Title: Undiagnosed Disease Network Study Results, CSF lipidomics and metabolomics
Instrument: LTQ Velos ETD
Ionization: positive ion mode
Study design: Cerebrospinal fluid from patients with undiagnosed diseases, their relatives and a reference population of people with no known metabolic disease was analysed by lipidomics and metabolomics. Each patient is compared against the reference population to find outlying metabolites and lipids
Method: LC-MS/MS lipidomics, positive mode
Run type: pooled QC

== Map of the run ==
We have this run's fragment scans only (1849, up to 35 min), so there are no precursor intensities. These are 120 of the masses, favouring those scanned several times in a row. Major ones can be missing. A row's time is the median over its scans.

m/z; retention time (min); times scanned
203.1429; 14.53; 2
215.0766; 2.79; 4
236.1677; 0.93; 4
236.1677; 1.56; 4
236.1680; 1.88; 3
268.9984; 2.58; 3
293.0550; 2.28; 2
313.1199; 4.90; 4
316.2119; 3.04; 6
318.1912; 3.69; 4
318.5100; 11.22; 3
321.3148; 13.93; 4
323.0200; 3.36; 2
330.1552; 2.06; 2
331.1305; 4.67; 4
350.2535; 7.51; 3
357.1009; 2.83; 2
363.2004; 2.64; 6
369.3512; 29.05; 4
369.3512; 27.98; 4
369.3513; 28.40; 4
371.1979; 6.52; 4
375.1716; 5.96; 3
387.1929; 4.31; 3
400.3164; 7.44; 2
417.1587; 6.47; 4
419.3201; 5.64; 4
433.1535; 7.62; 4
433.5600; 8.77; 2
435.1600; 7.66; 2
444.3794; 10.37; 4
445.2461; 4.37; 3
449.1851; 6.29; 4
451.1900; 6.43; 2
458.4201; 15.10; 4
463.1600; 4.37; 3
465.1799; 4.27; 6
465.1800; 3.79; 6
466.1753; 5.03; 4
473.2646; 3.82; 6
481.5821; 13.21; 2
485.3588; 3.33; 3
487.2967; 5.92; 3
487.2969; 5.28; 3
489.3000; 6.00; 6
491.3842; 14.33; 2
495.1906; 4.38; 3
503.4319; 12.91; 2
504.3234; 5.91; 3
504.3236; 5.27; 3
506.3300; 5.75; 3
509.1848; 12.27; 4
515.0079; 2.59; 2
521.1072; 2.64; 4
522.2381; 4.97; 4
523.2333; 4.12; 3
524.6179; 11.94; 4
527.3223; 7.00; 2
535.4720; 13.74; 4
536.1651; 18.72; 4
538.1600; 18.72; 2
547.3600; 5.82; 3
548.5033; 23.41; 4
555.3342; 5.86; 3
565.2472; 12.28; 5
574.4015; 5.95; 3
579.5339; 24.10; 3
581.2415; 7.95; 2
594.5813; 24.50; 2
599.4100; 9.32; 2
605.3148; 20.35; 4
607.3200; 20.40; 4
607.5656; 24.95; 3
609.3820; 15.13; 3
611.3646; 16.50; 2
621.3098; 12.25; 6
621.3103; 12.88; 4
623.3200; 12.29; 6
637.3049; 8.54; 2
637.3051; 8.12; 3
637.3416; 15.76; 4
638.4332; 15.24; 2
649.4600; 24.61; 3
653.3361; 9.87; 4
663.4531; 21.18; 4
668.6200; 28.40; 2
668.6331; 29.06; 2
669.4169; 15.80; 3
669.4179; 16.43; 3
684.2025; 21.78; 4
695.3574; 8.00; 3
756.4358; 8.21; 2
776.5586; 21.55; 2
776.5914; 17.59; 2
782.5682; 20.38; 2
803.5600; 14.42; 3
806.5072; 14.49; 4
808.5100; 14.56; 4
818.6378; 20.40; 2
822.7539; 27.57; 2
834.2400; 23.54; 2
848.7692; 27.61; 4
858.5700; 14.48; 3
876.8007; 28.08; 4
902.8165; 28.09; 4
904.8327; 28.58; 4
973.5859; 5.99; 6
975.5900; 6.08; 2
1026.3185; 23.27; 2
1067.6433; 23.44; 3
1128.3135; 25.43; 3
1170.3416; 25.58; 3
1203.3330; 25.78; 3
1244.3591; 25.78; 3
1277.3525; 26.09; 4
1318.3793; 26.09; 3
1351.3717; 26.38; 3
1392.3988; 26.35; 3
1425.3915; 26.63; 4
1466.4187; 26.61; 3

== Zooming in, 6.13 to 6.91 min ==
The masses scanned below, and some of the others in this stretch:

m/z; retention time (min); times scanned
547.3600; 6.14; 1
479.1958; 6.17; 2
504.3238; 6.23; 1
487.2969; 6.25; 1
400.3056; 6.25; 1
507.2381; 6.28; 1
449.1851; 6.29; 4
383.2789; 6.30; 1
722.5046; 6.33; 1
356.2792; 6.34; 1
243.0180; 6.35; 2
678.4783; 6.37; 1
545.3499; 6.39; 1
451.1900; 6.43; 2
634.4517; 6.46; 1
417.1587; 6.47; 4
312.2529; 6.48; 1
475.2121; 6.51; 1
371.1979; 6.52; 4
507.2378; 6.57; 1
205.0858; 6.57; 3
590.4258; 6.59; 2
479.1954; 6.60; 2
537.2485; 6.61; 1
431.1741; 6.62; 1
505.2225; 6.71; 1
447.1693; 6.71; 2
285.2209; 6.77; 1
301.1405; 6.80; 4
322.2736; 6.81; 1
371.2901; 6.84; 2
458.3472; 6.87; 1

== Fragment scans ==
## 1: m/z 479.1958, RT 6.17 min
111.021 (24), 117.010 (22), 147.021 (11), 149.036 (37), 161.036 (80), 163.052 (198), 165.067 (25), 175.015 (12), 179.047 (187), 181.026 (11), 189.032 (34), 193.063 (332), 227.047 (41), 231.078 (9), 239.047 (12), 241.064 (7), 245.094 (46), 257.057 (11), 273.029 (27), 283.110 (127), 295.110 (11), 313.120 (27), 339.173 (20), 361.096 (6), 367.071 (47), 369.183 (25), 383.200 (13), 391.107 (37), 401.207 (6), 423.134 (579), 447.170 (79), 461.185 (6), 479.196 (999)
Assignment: Best ion formula, uncertain: C21H37O8P2+.
Annotated peaks: 479.196 C21H37O8P2+ (precursor) | 447.170 C20H33O7P2+ (loss of CH4O) | 423.134 C17H29O8P2+ (loss of C4H8) | 391.107 C16H25O7P2+ (loss of C5H12O) | 369.183 C19H30O5P+ | 367.071 C13H21O8P2+ | 313.120 C15H22O5P+ | 283.110 C14H20O4P+ | 273.029 C7H15O7P2+ | 245.094 C11H18O4P+ | 227.047 C10H12O4P+ | 193.063 C7H14O4P+ | 189.032 C7H10O4P+ | 179.047 C6H12O4P+ | 165.067 C6H14O3P+ | 163.052 C6H12O3P+ | 161.036 C6H10O3P+ | 149.036 C5H10O3P+ | 111.021 C2H8O3P+

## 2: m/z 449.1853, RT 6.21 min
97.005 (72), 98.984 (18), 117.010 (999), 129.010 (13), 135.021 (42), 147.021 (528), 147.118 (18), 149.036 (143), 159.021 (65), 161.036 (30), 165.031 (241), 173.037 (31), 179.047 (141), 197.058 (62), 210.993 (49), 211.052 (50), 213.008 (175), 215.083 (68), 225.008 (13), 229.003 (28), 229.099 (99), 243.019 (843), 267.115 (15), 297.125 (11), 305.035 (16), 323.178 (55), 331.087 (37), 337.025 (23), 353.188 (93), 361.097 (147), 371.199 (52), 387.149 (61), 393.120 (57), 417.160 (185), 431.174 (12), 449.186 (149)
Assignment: Best ion formula, uncertain: C20H35O7P2+.
Annotated peaks: 449.186 C20H35O7P2+ (precursor) | 417.160 C19H31O6P2+ (loss of CH4O) | 387.149 C18H29O5P2+ (loss of C2H6O2) | 361.097 C15H23O6P2+ (loss of C5H12O) | 353.188 C19H30O4P+ (loss of CH5O3P) | 323.178 C18H28O3P+ | 243.019 C6H13O6P2+ | 229.099 C11H18O3P+ | 215.083 C10H16O3P+ | 213.008 C5H11O5P2+ | 211.052 C10H12O3P+ | 210.993 C5H9O5P2+ | 179.047 C6H12O4P+ | 165.031 C5H10O4P+ | 159.021 C6H8O3P+ | 149.036 C5H10O3P+ | 147.021 C5H8O3P+ | 135.021 C4H8O3P+ | 97.005 CH6O3P+

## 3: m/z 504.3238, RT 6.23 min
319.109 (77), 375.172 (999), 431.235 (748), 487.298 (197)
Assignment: Best ion formula, uncertain: C29H47NO4P+.
Possible structures for C29H43O4P [M+NH4]+ (probability): 0.47 CC(C)(C)c1cc2c(c(C(C)(C)C)c1)OP(=O)(O)Oc1c(cc(C(C)(C)C)cc1C(C)(C)C)C2 | 0.53 none of these
Annotated peaks: 487.298 C29H44O4P+ (loss of NH3) | 431.235 C25H36O4P+ (loss of C4H11N) | 375.172 C21H28O4P+ | 319.109 C17H20O4P+

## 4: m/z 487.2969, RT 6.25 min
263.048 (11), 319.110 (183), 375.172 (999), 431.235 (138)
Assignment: Tentatively CC(C)(C)c1cc2c(c(C(C)(C)C)c1)OP(=O)(O)Oc1c(cc(C(C)(C)C)cc1C(C)(C)C)C2 (C29H43O4P, [M+H]+). Likely class: Organic phosphoric acids and derivatives.
Possible structures for C29H43O4P [M+H]+ (probability): 0.54 CC(C)(C)c1cc2c(c(C(C)(C)C)c1)OP(=O)(O)Oc1c(cc(C(C)(C)C)cc1C(C)(C)C)C2 | 0.04 CC(C)(C)c1ccc2c(C(C)(C)C)c1Cc1c(C(C)(C)C)ccc(c1C(C)(C)C)OP(=O)(O)O2 | 0.04 COP1(=O)Oc2c(cc(C(C)(C)C)cc2C(C)(C)C)-c2cc(C(C)(C)C)cc(C(C)(C)C)c2O1 | 0.04 CC(C)(C)c1cc2c(c(C(C)(C)C)c1)Cc1c(cc(C(C)(C)C)cc1C(C)(C)C)OP(=O)(O)O2 | 0.34 none of these
Annotated peaks: 431.235 C25H36O4P+ (loss of C4H8) | 375.172 C21H28O4P+ | 319.110 C17H20O4P+

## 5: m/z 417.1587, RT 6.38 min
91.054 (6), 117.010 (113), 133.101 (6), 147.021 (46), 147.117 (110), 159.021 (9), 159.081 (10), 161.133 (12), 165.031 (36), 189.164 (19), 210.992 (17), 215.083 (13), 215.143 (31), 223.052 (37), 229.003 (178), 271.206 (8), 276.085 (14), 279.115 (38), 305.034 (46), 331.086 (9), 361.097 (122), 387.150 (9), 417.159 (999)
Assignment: Tentatively CC(C)(C)c1ccc(OP2OCC3(COP(O)OC3)CO2)c(C(C)(C)C)c1 (C19H30O6P2, [M+H]+).
Possible structures for C19H30O6P2 [M+H]+ (probability): 0.58 CC(C)(C)c1ccc(OP2OCC3(COP(O)OC3)CO2)c(C(C)(C)C)c1 | 0.42 none of these
Annotated peaks: 417.159 C19H31O6P2+ (precursor) | 387.150 C18H29O5P2+ (loss of CH2O) | 361.097 C15H23O6P2+ (loss of C4H8) | 331.086 C14H21O5P2+ (loss of C5H10O) | 305.034 C11H15O6P2+ | 279.115 C15H20O3P+ | 229.003 C5H11O6P2+ | 223.052 C11H12O3P+ | 215.143 C15H19O+ | 215.083 C10H16O3P+ | 210.992 C5H9O5P2+ | 189.164 C14H21+ | 161.133 C12H17+ | 159.081 C11H11O+ | 159.021 C6H8O3P+ | 147.117 C11H15+ | 147.021 C5H8O3P+

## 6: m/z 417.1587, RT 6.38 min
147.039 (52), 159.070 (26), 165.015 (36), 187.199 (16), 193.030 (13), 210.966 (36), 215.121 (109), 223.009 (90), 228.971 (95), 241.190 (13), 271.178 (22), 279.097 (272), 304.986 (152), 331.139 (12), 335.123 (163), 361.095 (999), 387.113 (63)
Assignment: Best ion formula, uncertain: C19H31O6P2+. This scan alone may not settle the call.

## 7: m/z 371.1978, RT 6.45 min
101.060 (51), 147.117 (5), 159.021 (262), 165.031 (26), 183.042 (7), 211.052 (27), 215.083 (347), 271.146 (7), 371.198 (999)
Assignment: Likely metal adduct ion.

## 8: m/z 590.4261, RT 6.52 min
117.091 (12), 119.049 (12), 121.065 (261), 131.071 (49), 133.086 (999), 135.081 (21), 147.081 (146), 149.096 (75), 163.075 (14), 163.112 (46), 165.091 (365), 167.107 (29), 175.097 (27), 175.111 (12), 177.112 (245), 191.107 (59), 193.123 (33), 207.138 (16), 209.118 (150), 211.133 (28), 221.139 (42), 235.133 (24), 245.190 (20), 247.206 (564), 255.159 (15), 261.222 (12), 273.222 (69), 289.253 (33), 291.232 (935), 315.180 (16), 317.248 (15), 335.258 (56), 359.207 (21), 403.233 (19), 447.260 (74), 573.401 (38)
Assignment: [M+NH4]+ of C31H56O9; a weak lead is CCCCCCCCCc1ccc(OCCOCCOCCOCCOCCOCCOCCOCCO)cc1 or something close to it.
Possible structures for C31H56O9 [M+NH4]+ (probability): 0.32 CCCCCCCCCc1ccc(OCCOCCOCCOCCOCCOCCOCCOCCO)cc1 | 0.06 CCCCCCC(C)(C)c1ccc(OCCOCCOCCOCCOCCOCCOCCOCCO)cc1 | 0.04 CCC(C)CCC(CC)c1ccc(OCCOCCOCCOCCOCCOCCOCCOCCO)cc1 | 0.04 CCCCC(CCCC)c1ccc(OCCOCCOCCOCCOCCOCCOCCOCCO)cc1 | 0.03 CCCCCC(C)(CC)c1ccc(OCCOCCOCCOCCOCCOCCOCCOCCO)cc1 | 0.51 none of these
Annotated peaks: 447.260 C22H39O9+ | 291.232 C19H31O2+ | 273.222 C19H29O+ | 247.206 C17H27O+ | 209.118 C12H17O3+ | 191.107 C12H15O2+ | 165.091 C10H13O2+ | 163.112 C11H15O+ | 149.096 C10H13O+ | 147.081 C10H11O+ | 131.071 C6H11O3+ | 121.065 C8H9O+

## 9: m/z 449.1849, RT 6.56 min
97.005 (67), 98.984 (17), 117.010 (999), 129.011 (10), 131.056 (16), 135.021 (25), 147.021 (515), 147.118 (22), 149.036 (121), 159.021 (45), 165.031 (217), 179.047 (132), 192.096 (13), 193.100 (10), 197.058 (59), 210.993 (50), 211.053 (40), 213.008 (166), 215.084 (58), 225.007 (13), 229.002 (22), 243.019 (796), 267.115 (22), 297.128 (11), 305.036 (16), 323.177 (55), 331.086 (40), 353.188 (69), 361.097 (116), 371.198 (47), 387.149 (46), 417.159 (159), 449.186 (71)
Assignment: Best ion formula, uncertain: C20H35O7P2+.
Annotated peaks: 449.186 C20H35O7P2+ (precursor) | 417.159 C19H31O6P2+ (loss of CH4O) | 387.149 C18H29O5P2+ (loss of C2H6O2) | 361.097 C15H23O6P2+ (loss of C5H12O) | 353.188 C19H30O4P+ (loss of CH5O3P) | 323.177 C18H28O3P+ | 243.019 C6H13O6P2+ | 215.084 C10H16O3P+ | 213.008 C5H11O5P2+ | 210.993 C5H9O5P2+ | 179.047 C6H12O4P+ | 165.031 C5H10O4P+ | 159.021 C6H8O3P+ | 149.036 C5H10O3P+ | 147.021 C5H8O3P+ | 97.005 CH6O3P+

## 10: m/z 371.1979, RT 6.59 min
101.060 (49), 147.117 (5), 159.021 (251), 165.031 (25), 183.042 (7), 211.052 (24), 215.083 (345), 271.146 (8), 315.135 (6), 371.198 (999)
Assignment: Likely metal adduct ion.

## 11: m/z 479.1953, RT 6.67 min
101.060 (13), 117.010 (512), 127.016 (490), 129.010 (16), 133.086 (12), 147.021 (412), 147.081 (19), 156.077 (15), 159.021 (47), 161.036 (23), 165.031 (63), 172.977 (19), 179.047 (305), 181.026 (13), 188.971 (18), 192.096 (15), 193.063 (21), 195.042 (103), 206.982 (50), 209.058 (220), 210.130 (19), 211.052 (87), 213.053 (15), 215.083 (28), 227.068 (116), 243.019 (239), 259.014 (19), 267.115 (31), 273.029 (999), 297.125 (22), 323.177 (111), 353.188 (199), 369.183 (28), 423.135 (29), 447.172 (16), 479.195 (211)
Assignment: C21H37O8P2+; most likely C21H36O8P2 as [M+H]+. No structure assigned.
Possible structures for C21H36O8P2 [M+H]+ (probability): 0.13 COP(=O)(OC)OCC1(CO)COP(Oc2ccc(C(C)(C)C)cc2C(C)(C)C)OC1 (in silico) | 0.87 none of these
Annotated peaks: 479.195 C21H37O8P2+ (precursor) | 353.188 C19H30O4P+ | 323.177 C18H28O3P+ | 273.029 C7H15O7P2+ | 243.019 C6H13O6P2+ | 211.052 C10H12O3P+ | 209.058 C7H14O5P+ | 206.982 C2H9O7P2+ | 195.042 C6H12O5P+ | 179.047 C6H12O4P+ | 165.031 C5H10O4P+ | 159.021 C6H8O3P+ | 147.021 C5H8O3P+ | 127.016 C2H8O4P+

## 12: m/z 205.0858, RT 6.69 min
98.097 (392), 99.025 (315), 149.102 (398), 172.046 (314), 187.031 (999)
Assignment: Best ion formula, uncertain: C12H13O3+. This scan alone may not settle the call.

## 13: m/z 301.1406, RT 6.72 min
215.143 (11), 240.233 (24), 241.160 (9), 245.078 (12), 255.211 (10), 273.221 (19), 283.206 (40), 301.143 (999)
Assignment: The ion is C16H22NaO4+. Another ion of the same compound would help confirm this.

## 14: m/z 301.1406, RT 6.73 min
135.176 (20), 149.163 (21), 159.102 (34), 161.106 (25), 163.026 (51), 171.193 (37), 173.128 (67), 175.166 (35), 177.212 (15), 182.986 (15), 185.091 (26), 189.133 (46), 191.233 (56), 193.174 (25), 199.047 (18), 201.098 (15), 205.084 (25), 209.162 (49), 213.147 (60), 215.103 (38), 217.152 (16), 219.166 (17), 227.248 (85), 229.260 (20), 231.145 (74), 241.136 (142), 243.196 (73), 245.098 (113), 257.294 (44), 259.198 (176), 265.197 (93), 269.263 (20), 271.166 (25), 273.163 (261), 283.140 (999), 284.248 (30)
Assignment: The ion is C16H22NaO4+. Another ion of the same compound would help confirm this.

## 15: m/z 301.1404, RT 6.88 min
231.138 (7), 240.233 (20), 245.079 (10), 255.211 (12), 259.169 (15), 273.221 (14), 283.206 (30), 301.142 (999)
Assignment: The ion is C16H22NaO4+. Another ion of the same compound would help confirm this.

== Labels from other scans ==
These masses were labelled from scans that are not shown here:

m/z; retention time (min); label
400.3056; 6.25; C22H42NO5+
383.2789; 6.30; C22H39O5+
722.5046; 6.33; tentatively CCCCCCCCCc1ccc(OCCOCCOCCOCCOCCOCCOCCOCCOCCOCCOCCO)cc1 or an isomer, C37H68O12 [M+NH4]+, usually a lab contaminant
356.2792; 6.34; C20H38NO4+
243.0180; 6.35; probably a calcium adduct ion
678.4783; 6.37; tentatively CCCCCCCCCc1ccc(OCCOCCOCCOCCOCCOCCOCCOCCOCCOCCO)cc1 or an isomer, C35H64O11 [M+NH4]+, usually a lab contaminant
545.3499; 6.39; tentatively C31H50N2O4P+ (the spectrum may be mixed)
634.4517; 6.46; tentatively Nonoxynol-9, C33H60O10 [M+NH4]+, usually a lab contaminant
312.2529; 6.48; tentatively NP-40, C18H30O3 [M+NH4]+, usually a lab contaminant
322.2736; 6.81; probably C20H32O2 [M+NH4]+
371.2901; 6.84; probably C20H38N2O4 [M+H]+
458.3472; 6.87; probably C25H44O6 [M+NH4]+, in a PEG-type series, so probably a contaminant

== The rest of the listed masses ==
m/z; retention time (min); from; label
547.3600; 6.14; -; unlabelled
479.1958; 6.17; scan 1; tentatively C21H37O8P2+
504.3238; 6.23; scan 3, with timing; probably [M+NH4]+ of the molecule that gives 487.2969 (C29H43O4P), usually a lab contaminant
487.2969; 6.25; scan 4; tentatively CC(C)(C)c1cc2c(c(C(C)(C)C)c1)OP(=O)(O)Oc1c(cc(C(C)(C)C)cc1C(C)(C)C)C2, C29H43O4P [M+H]+, usually a lab contaminant
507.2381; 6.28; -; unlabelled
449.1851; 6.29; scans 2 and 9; tentatively C20H35O7P2+
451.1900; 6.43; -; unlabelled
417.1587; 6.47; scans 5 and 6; tentatively CC(C)(C)c1ccc(OP2OCC3(COP(O)OC3)CO2)c(C(C)(C)C)c1, C19H30O6P2 [M+H]+, usually a lab contaminant
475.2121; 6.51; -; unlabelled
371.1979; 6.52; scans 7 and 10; probably a metal adduct ion
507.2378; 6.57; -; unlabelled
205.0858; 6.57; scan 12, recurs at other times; tentatively C12H13O3+ (perhaps background, or a peak's tail)
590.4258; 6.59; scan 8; tentatively CCCCCCCCCc1ccc(OCCOCCOCCOCCOCCOCCOCCOCCO)cc1 or an isomer, C31H56O9 [M+NH4]+, usually a lab contaminant
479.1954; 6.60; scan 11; probably C21H36O8P2 [M+H]+
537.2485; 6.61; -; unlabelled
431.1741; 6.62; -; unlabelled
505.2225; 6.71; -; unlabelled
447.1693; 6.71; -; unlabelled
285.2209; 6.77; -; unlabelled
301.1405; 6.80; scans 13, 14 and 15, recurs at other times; probably C16H22NaO4+ (perhaps background, or a peak's tail)

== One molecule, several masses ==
- At 6.25 min, 2 masses probably come from one molecule, tentatively CC(C)(C)c1cc2c(c(C(C)(C)C)c1)OP(=O)(O)Oc1c(cc(C(C)(C)C)cc1C(C)(C)C)C2 (C29H43O4P), usually a lab contaminant: 487.2969 [M+H]+ and 504.3238 [M+NH4]+.